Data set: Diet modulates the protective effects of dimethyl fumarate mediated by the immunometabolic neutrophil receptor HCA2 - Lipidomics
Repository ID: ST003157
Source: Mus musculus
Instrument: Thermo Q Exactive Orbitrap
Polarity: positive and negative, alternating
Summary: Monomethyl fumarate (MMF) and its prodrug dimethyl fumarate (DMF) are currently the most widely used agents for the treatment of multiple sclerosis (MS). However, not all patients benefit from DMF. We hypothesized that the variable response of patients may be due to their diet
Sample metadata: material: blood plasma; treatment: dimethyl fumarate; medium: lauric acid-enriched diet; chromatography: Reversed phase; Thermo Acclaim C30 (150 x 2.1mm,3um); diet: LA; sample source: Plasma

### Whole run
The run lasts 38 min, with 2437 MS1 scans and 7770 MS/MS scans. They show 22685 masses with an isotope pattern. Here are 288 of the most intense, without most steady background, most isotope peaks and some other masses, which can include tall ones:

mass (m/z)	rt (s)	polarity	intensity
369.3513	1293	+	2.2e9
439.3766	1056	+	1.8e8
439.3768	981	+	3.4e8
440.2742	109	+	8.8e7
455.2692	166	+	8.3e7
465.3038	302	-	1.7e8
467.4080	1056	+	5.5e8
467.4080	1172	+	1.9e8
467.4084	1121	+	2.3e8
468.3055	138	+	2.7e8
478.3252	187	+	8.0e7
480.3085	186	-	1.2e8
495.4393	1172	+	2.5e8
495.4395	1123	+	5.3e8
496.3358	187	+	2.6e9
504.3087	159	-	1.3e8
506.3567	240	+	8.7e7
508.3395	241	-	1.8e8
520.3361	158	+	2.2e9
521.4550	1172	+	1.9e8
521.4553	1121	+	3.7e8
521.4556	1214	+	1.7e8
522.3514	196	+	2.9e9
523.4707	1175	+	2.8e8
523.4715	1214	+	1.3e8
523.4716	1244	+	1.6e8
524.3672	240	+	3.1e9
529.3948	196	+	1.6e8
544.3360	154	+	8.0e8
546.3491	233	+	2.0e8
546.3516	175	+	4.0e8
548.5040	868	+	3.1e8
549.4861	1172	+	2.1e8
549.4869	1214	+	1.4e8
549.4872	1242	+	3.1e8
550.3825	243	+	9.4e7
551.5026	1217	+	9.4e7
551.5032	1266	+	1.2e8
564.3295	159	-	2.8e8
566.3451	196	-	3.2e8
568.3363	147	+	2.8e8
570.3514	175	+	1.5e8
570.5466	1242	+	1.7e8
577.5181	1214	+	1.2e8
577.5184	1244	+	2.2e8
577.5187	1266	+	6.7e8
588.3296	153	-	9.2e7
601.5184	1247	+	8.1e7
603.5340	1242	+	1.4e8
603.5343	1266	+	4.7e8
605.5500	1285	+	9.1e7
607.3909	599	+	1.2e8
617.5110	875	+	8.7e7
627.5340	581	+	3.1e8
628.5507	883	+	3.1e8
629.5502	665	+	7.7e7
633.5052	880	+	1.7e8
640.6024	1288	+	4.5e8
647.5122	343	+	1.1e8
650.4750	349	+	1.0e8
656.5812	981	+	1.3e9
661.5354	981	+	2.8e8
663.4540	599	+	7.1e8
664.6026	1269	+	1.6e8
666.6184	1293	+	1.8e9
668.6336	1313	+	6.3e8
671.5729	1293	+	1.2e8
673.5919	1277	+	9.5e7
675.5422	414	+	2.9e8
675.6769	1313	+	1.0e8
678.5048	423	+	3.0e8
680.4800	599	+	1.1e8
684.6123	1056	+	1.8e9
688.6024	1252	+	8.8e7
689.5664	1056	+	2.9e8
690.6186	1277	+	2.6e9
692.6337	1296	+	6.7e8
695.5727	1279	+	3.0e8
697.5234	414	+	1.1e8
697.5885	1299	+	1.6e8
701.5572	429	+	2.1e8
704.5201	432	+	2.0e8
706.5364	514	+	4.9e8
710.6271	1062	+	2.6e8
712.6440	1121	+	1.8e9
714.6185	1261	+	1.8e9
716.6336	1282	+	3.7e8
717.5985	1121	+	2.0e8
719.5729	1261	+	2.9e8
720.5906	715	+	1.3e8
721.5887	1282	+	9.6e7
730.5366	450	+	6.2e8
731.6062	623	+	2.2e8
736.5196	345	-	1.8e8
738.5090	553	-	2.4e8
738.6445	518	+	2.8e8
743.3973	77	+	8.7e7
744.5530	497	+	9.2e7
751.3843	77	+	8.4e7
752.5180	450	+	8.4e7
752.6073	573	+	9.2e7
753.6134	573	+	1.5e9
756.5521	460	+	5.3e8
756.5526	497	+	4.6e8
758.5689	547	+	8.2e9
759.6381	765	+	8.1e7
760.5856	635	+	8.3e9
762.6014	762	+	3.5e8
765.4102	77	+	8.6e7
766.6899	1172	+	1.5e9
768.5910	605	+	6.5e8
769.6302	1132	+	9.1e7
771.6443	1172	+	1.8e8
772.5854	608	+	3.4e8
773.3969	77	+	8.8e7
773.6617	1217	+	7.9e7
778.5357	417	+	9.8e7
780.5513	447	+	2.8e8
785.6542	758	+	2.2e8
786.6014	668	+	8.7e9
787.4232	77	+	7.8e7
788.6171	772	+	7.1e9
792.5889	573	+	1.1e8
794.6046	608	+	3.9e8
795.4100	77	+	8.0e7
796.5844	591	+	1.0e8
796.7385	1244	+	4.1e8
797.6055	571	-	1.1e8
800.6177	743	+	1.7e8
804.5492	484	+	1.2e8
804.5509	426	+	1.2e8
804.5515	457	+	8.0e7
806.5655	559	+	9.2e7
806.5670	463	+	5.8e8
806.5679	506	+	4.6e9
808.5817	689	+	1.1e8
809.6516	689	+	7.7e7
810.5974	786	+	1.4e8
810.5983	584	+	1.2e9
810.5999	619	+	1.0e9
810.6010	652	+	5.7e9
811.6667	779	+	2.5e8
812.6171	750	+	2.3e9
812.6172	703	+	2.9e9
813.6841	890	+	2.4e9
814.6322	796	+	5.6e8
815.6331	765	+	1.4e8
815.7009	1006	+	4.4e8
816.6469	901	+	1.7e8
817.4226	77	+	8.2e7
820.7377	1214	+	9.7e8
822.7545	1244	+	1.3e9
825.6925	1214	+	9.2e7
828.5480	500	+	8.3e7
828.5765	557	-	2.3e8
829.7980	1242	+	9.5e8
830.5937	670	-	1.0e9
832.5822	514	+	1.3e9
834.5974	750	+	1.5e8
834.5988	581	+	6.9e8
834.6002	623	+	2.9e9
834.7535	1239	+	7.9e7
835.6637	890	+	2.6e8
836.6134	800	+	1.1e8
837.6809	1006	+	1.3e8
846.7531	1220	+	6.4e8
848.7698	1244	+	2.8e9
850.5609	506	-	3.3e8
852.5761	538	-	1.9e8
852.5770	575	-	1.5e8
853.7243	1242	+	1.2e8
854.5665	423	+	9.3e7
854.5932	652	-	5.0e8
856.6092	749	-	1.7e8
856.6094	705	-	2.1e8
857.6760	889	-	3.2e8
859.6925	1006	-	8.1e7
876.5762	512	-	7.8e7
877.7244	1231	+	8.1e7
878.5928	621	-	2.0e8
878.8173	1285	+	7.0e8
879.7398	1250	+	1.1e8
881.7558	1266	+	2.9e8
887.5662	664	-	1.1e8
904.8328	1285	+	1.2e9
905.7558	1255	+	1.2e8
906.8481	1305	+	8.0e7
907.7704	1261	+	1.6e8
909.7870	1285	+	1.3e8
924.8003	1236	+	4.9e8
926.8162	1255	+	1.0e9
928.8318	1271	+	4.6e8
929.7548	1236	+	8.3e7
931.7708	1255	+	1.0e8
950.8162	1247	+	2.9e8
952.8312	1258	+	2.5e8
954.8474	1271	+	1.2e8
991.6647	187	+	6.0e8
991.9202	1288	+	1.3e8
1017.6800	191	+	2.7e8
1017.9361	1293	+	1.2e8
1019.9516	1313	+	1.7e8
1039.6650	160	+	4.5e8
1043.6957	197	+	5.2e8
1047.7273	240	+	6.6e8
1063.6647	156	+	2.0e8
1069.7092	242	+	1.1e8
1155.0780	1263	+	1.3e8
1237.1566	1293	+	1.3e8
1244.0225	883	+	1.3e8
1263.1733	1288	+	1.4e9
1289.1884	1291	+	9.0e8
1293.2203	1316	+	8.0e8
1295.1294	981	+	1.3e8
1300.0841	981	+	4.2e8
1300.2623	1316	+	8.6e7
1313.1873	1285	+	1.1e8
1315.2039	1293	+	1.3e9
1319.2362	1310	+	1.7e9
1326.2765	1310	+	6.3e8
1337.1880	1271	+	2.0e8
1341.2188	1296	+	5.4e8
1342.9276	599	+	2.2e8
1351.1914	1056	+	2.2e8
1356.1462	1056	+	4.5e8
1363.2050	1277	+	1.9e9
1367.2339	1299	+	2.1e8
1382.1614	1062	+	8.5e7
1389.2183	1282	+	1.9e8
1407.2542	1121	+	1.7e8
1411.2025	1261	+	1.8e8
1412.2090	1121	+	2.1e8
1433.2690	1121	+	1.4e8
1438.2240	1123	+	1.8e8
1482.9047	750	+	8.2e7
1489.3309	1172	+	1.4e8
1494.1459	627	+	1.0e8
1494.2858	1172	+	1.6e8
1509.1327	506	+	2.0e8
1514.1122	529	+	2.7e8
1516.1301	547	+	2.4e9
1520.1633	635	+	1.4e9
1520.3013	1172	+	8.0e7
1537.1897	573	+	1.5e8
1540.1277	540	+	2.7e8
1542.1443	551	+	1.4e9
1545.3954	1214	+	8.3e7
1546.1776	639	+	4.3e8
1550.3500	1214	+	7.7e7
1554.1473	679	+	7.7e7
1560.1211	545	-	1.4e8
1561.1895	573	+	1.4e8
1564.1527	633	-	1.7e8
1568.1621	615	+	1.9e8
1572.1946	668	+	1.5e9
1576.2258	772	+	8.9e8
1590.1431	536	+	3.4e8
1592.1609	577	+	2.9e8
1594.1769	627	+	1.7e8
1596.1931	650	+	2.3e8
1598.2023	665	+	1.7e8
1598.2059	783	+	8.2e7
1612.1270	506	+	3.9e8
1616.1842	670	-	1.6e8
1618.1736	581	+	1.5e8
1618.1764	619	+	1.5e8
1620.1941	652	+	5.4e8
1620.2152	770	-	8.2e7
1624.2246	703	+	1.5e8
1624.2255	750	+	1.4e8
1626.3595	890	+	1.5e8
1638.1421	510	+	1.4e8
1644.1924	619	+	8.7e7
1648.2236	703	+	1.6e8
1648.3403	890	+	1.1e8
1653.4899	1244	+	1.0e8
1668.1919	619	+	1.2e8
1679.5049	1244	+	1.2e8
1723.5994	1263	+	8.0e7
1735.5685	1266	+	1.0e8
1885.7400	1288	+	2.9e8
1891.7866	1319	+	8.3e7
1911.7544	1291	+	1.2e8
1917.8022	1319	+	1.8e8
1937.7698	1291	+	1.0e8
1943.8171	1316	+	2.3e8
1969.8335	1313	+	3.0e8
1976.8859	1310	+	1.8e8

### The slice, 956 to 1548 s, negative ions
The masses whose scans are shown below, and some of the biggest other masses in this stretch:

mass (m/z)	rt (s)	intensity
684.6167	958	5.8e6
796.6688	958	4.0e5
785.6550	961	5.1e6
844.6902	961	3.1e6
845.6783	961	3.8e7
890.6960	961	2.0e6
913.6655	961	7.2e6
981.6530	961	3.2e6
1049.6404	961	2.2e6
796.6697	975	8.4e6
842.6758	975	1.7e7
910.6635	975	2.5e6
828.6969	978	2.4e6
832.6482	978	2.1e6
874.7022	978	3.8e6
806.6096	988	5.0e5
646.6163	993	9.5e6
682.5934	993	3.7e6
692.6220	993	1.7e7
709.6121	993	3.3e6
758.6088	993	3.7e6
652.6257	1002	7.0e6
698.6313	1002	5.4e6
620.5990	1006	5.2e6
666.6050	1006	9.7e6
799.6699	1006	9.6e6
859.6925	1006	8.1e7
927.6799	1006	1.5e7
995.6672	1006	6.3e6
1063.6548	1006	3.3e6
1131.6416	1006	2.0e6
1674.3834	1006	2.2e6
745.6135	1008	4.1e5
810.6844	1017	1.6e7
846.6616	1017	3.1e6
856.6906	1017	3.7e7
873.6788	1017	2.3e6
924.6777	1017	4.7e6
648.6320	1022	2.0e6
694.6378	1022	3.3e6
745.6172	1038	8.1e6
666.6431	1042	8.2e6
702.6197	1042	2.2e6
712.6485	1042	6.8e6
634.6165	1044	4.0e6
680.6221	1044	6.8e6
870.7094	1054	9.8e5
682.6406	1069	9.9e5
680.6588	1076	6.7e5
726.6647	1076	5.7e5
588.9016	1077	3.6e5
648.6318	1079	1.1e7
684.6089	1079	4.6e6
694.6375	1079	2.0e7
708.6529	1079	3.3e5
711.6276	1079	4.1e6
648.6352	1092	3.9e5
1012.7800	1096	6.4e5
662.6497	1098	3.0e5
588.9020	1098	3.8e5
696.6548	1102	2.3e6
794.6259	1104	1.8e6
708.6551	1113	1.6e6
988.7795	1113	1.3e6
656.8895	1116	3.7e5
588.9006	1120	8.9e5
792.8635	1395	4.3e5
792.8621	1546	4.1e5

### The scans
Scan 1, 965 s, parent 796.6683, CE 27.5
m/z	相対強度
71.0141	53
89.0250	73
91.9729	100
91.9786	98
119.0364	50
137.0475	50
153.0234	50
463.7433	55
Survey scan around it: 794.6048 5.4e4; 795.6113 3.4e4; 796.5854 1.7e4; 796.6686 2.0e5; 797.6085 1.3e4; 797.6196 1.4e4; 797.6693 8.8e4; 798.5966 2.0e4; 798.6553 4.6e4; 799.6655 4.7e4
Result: Best ion formula, uncertain: C47H90NO8-. (p = 0.55)

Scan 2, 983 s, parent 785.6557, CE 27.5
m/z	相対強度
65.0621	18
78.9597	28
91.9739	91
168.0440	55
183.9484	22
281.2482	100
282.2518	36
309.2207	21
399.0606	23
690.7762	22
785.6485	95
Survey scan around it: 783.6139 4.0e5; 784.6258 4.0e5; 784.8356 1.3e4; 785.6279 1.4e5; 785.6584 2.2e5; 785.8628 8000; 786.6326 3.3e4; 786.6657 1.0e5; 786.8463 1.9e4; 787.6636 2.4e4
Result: Best ion formula, uncertain: C45H90N2O6P-. Another ion of the same compound would help confirm this. (p = 0.59)

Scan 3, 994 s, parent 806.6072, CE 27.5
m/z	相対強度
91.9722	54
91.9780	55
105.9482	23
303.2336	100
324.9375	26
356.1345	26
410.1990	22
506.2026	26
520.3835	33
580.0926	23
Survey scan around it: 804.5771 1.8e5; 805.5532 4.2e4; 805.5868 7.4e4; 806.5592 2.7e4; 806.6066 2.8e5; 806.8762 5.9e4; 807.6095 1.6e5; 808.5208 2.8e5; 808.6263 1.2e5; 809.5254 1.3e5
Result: Best ion formula, uncertain: C47H85NO7P-. This scan alone may not settle the call. Some main peaks are unassigned, so the spectrum may be mixed.

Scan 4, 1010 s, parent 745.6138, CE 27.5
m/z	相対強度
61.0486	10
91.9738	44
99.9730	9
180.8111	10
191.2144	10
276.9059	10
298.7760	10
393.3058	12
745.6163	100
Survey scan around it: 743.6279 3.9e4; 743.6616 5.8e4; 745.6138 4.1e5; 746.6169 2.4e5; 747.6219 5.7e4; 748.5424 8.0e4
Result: Ranked ion formulas (unconfirmed): C43H86O7P- 0.11.

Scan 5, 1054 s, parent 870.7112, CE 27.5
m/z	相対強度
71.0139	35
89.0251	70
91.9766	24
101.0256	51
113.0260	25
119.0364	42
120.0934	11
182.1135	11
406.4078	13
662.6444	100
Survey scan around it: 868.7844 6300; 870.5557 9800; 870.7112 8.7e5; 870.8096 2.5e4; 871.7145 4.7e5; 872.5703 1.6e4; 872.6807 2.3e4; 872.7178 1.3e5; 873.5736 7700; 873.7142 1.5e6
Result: By mass alone: 113.0260 C5H5O3-, 71.0139 C3H3O2-.

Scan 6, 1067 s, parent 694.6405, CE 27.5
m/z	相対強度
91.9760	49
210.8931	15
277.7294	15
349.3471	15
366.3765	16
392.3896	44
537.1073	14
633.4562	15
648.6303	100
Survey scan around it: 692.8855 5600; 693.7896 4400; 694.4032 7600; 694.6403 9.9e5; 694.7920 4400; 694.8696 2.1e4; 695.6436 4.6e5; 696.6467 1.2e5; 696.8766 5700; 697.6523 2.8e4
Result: Likely inorganic or metal-containing ion. (p = 0.80)

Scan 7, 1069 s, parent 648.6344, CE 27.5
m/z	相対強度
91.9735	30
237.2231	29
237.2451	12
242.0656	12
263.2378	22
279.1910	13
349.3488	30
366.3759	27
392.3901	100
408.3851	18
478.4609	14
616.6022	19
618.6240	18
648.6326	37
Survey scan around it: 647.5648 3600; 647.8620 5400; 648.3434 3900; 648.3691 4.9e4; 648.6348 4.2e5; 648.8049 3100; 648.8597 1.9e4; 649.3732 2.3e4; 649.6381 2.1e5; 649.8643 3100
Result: Precursor loses CH2O to 618.6240. Likely the lipid Cer 42:1;O2 (C42H83NO3, [M-H]-). Another ion of the same compound would help confirm this. (p = 0.71)

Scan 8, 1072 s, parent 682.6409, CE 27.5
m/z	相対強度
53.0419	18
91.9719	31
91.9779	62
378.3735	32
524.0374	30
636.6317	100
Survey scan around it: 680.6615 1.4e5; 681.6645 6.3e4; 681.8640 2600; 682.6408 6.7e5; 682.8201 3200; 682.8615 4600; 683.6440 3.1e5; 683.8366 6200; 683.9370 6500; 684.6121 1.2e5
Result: The ion is C42H84NO5-. This scan alone may not settle the call. Some main peaks are unassigned, so the spectrum may be mixed.

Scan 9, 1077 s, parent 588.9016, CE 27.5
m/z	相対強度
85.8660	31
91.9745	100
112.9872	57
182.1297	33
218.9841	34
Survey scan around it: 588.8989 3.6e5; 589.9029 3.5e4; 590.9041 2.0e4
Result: Likely inorganic or metal-containing ion. (p = 0.65)

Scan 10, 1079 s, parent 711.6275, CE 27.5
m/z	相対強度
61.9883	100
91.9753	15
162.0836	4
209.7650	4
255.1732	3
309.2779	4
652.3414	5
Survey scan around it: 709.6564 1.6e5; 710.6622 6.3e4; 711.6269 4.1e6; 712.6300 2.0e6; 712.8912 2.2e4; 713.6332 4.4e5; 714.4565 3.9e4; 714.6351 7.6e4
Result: Appears at about the same time as scan 7, and together they fit one molecule, C42H83NO3, as [M-H]- there and [M+NO3]- here. From this scan alone: Ranked ion formulas (unconfirmed): C42H83N2O6- 0.12.

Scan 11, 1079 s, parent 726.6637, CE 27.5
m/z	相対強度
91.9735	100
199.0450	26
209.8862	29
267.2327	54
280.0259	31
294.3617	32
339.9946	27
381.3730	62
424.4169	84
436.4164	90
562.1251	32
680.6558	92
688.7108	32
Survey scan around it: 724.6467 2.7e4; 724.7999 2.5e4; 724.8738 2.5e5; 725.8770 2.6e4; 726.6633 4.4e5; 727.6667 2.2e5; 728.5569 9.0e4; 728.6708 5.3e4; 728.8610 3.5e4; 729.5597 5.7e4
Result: Best ion formula, uncertain: C44H88NO6-. (p = 0.83) Class: Sphingolipids. This scan alone may not settle the call.

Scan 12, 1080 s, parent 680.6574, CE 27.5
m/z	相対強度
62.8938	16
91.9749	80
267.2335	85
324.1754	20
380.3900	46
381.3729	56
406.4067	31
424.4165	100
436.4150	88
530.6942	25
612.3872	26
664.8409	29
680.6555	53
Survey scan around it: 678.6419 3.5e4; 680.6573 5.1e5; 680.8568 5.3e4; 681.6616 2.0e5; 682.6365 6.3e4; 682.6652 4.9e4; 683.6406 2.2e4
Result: Assigned product ions: 436.4150 C28H54NO2-, 424.4165 C27H54NO2-, 381.3729 C25H49O2-, 267.2335 C17H31O2-. Tentatively the lipid Cer 43:0;O3 (C43H87NO4, [M-H]-). (p = 0.55)

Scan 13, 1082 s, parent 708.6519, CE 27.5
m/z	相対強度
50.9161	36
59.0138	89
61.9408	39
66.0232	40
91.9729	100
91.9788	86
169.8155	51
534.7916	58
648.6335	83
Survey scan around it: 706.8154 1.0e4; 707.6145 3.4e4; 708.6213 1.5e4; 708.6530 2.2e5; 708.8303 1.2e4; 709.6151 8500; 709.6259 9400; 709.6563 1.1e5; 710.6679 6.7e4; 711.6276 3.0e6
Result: Precursor loses C2H4O2 to 648.6335. Best ion formula, uncertain: C44H86NO5-. Some main peaks are unassigned, so the spectrum may be mixed.

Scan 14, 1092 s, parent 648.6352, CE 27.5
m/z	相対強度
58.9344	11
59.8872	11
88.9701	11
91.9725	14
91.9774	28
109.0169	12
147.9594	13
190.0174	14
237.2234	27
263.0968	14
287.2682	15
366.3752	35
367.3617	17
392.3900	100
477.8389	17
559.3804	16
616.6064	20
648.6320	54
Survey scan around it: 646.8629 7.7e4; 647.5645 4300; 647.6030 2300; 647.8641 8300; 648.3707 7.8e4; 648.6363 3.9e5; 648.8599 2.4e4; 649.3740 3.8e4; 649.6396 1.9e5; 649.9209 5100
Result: Ranked ion formulas (unconfirmed): C42H82NO3- 0.15. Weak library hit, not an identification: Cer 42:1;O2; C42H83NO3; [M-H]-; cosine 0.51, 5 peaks.

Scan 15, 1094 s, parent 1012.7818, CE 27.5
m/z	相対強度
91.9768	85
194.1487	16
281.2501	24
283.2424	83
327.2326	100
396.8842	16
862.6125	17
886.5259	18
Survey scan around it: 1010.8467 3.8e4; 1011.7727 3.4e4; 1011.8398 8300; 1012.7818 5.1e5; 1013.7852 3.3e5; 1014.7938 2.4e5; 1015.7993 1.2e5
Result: Best ion formula, uncertain: C61H107NO8P-. This scan alone may not settle the call. (p = 0.72).
Chance of each structure for C61H108NO8P [M-H]-:
  CCC=CCC=CCC=CCC=CCC=CCC=CCCC(=O)OC(COC=CCCCCCCCCCCCCCCCC)COP(=O)(O)OCCNC(=O)CCCCCCCCCCCCCCC (0.07)
  CCC=CCC=CCC=CCC=CCC=CCC=CCCC(=O)OC(COC=CCCCCCCCCCCCCCC)COP(=O)(O)OCCNC(=O)CCCCCCCCCCCCCCCCC (0.07)
  not listed (0.86)

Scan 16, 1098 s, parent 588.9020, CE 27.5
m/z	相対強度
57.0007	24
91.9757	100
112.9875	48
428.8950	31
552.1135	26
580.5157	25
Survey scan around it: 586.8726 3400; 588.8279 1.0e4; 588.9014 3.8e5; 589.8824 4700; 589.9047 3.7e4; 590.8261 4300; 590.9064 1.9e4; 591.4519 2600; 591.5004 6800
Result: Likely inorganic or metal-containing ion. (p = 0.65)

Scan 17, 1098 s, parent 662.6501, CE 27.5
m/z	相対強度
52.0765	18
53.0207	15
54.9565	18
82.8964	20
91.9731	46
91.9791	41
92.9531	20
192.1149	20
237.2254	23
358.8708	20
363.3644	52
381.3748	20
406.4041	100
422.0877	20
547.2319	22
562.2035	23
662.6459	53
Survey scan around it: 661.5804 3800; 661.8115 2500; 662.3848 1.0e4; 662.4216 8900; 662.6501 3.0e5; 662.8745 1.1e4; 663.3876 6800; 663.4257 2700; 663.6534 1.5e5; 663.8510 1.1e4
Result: The ion is C43H84NO3-. This scan alone may not settle the call.

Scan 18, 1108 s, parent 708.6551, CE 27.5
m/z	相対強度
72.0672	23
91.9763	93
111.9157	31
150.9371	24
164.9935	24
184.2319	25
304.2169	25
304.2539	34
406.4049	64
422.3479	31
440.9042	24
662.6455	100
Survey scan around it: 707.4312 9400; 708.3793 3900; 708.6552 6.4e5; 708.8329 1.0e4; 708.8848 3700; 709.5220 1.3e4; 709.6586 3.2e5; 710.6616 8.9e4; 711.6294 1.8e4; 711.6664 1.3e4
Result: Best ion formula, uncertain: C44H86NO5-. This scan alone may not settle the call. (p = 0.72)

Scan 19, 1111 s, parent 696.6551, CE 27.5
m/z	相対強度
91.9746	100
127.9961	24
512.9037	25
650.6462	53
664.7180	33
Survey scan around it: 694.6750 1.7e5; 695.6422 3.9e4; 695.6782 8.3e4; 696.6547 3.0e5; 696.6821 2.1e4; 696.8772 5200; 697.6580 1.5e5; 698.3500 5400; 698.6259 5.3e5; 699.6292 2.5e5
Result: Best ion formula, uncertain: C43H86NO5-. (p = 0.64)

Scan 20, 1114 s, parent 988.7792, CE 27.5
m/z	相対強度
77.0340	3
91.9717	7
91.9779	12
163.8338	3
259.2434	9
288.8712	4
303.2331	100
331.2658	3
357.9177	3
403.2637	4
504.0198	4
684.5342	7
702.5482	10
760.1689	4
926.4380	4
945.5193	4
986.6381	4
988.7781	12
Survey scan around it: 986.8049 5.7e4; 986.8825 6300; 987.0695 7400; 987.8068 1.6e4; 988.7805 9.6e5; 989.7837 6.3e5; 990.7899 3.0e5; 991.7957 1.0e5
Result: Fragments: 702.5482 C39H77NO7P-, 303.2331 C20H31O2-. Ion C59H107NO8P-, likely [M-H]- of C59H108NO8P; structure open. (p = 0.85).
Chance of each structure for C59H108NO8P [M-H]-:
  CCCCCC=CCC=CCC=CCC=CCCCC(=O)OC(COC=CCCCCCCCCCCCCCC)COP(=O)(O)OCCNC(=O)CCCCCCCCCCCCCCCCC (0.10)
  CCC=CCC=CCC=CCC=CCCCCCCC(=O)OC(COC=CCCCCCCCCCCCCCCCCCC)COP(=O)(O)OCCNC(=O)CCCCCCCCCCCCC (0.06)
  CCCCCC=CCC=CCC=CCC=CCCCC(=O)OC(COC=CCCCCCCCCCCCCCCCC)COP(=O)(O)OCCNC(=O)CCCCCCCCCCCCCCC (0.05)
  CCC=CCC=CCC=CCC=CCCCCCCC(=O)OC(COC=CCCCCCCCCCCCCCCCCCCCCCCCC)COP(=O)(O)OCCNC(=O)CCCCCCC (0.05)
  CCC=CCC=CCC=CCC=CCCCCCCC(=O)OC(COC=CCCCCCCCCCCCCCCCCCCCC)COP(=O)(O)OCCNC(=O)CCCCCCCCCCC (0.04)
  not listed (0.70)

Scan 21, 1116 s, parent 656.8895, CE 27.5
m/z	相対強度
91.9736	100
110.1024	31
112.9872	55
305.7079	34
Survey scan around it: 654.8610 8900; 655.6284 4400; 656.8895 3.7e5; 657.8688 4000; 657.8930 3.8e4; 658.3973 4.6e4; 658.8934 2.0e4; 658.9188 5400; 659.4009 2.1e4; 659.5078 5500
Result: Likely inorganic or metal-containing ion. (p = 0.65)

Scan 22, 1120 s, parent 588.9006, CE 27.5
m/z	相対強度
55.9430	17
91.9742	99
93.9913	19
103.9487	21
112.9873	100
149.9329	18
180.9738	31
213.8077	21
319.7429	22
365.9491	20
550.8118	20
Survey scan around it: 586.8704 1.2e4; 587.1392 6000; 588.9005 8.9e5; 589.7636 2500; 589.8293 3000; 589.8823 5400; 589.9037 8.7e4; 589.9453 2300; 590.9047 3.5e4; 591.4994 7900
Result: Likely inorganic or metal-containing ion. This scan alone may not settle the call. (p = 0.78)

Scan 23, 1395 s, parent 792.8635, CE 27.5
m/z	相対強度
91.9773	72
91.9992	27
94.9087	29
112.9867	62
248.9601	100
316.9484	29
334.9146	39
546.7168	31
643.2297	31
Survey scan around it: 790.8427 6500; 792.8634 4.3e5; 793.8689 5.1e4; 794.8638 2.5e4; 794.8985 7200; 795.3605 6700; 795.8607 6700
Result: Likely salt cluster ion: C12H12O24Na11-. (p = 0.64)

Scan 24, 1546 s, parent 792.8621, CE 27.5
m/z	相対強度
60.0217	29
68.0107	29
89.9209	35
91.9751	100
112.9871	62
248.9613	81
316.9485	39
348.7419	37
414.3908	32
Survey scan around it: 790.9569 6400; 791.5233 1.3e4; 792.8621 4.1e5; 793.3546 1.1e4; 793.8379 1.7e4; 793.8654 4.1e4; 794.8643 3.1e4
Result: Likely salt cluster ion: C12H12O24Na11-. (p = 0.64)

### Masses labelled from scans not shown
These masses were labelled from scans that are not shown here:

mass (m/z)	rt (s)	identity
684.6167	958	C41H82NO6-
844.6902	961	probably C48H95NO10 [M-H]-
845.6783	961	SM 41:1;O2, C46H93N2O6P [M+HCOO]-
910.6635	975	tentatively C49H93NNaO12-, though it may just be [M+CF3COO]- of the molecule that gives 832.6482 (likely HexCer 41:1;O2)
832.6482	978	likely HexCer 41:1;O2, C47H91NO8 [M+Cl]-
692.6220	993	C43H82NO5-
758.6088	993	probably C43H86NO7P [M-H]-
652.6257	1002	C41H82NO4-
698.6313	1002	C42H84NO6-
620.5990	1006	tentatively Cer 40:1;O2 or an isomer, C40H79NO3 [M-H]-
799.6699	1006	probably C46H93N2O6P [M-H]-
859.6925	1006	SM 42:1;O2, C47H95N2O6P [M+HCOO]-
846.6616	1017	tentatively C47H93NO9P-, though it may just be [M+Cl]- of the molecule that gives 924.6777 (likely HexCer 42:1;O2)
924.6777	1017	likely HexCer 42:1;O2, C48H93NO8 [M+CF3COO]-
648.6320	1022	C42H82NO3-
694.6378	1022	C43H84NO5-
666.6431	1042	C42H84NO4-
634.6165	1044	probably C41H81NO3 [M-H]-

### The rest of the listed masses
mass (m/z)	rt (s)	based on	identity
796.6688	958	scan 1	tentatively C47H90NO8-
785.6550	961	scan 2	tentatively C45H90N2O6P-
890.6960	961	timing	probably [M+HCOO]- of the molecule that gives 844.6902 (C48H95NO10)
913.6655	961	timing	probably [M+HCOO+HCOONa]- of the molecule that gives 845.6783 (SM 41:1;O2)
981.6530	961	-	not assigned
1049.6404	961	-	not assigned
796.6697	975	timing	probably [M-H]- of the molecule that gives 832.6482 (likely HexCer 41:1;O2)
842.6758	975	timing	probably [M+HCOO]- of the molecule that gives 832.6482 (likely HexCer 41:1;O2)
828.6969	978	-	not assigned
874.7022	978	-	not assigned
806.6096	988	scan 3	tentatively C47H85NO7P- (the spectrum may be mixed)
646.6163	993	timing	probably [M-H]- of the molecule that gives 692.6220 (C42H81NO3)
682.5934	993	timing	probably [M+Cl]- of the molecule that gives 692.6220 (C42H81NO3)
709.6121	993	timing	probably [M+NO3]- of the molecule that gives 692.6220 (C42H81NO3)
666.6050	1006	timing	probably [M+HCOO]- of the molecule that gives 620.5990 (tentatively Cer 40:1;O2 or an isomer)
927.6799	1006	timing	probably [M+HCOO+HCOONa]- of the molecule that gives 859.6925 (SM 42:1;O2)
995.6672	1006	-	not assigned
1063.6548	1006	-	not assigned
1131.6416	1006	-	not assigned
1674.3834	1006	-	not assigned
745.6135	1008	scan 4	not assigned
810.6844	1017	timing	probably [M-H]- of the molecule that gives 924.6777 (likely HexCer 42:1;O2)
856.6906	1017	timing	probably [M+HCOO]- of the molecule that gives 924.6777 (likely HexCer 42:1;O2)
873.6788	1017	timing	probably [M+NO3]- of the molecule that gives 924.6777 (likely HexCer 42:1;O2)
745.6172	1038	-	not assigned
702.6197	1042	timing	probably [M+Cl]- of the molecule that gives 666.6431 (C42H85NO4)
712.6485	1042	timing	probably [M+HCOO]- of the molecule that gives 666.6431 (C42H85NO4)
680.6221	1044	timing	probably [M+HCOO]- of the molecule that gives 634.6165 (C41H81NO3)
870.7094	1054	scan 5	not assigned
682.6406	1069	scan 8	probably C42H84NO5- (the spectrum may be mixed)
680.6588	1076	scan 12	tentatively Cer 43:0;O3, C43H87NO4 [M-H]-
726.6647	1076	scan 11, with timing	probably [M+HCOO]- of the molecule that gives 680.6588 (tentatively Cer 43:0;O3)
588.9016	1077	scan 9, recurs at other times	probably an inorganic or metal-containing ion (perhaps background, or a peak's tail)
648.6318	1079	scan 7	likely Cer 42:1;O2, C42H83NO3 [M-H]-
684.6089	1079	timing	probably [M+Cl]- of the molecule that gives 648.6318 (likely Cer 42:1;O2)
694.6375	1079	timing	probably [M+HCOO]- of the molecule that gives 648.6318 (likely Cer 42:1;O2)
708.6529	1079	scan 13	tentatively C44H86NO5- (the spectrum may be mixed)
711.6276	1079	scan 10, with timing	probably [M+NO3]- of the molecule that gives 648.6318 (likely Cer 42:1;O2)
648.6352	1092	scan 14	not assigned
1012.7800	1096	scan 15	tentatively C61H107NO8P-
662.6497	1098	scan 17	probably C43H84NO3-
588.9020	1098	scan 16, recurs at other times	probably an inorganic or metal-containing ion (perhaps background, or a peak's tail)
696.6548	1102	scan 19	tentatively C43H86NO5-
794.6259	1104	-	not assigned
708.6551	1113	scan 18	tentatively C44H86NO5-
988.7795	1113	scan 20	probably C59H108NO8P [M-H]-
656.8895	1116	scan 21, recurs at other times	probably an inorganic or metal-containing ion (perhaps background, or a peak's tail)
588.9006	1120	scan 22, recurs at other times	probably an inorganic or metal-containing ion (perhaps background, or a peak's tail)
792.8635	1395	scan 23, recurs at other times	probably a salt cluster ion (perhaps background, or a peak's tail)
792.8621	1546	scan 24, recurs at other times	probably a salt cluster ion (perhaps background, or a peak's tail)

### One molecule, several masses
- At 961 s, 2 masses probably come from one molecule, SM 41:1;O2 (C46H93N2O6P): 845.6783 [M+HCOO]- and 913.6655 [M+HCOO+HCOONa]-.
- At 961 s, 2 masses probably come from one molecule, C48H95NO10: 844.6902 [M-H]- and 890.6960 [M+HCOO]-.
- At 978 s, 3 masses probably come from one molecule, likely HexCer 41:1;O2 (C47H91NO8): 832.6482 [M+Cl]-, 796.6697 [M-H]- and 842.6758 [M+HCOO]-.
- At 993 s, 4 masses probably come from one molecule, C42H81NO3: 692.6220 [M+HCOO]-, 646.6163 [M-H]-, 682.5934 [M+Cl]- and 709.6121 [M+NO3]-.
- At 1006 s, 2 masses probably come from one molecule, SM 42:1;O2 (C47H95N2O6P): 859.6925 [M+HCOO]- and 927.6799 [M+HCOO+HCOONa]-.
- At 1006 s, 2 masses probably come from one molecule, tentatively Cer 40:1;O2 or an isomer (C40H79NO3): 620.5990 [M-H]- and 666.6050 [M+HCOO]-.
- At 1017 s, 4 masses probably come from one molecule, likely HexCer 42:1;O2 (C48H93NO8): 924.6777 [M+CF3COO]-, 810.6844 [M-H]-, 856.6906 [M+HCOO]- and 873.6788 [M+NO3]-.
- At 1042 s, 3 masses probably come from one molecule, C42H85NO4: 666.6431 [M-H]-, 712.6485 [M+HCOO]- and 702.6197 [M+Cl]-.
- At 1044 s, 2 masses probably come from one molecule, C41H81NO3: 634.6165 [M-H]- and 680.6221 [M+HCOO]-.
- At 1076 s, 2 masses probably come from one molecule, tentatively Cer 43:0;O3 (C43H87NO4): 680.6588 [M-H]- and 726.6647 [M+HCOO]-.
- At 1079 s, 4 masses probably come from one molecule, likely Cer 42:1;O2 (C42H83NO3): 648.6318 [M-H]-, 694.6375 [M+HCOO]-, 684.6089 [M+Cl]- and 711.6276 [M+NO3]-.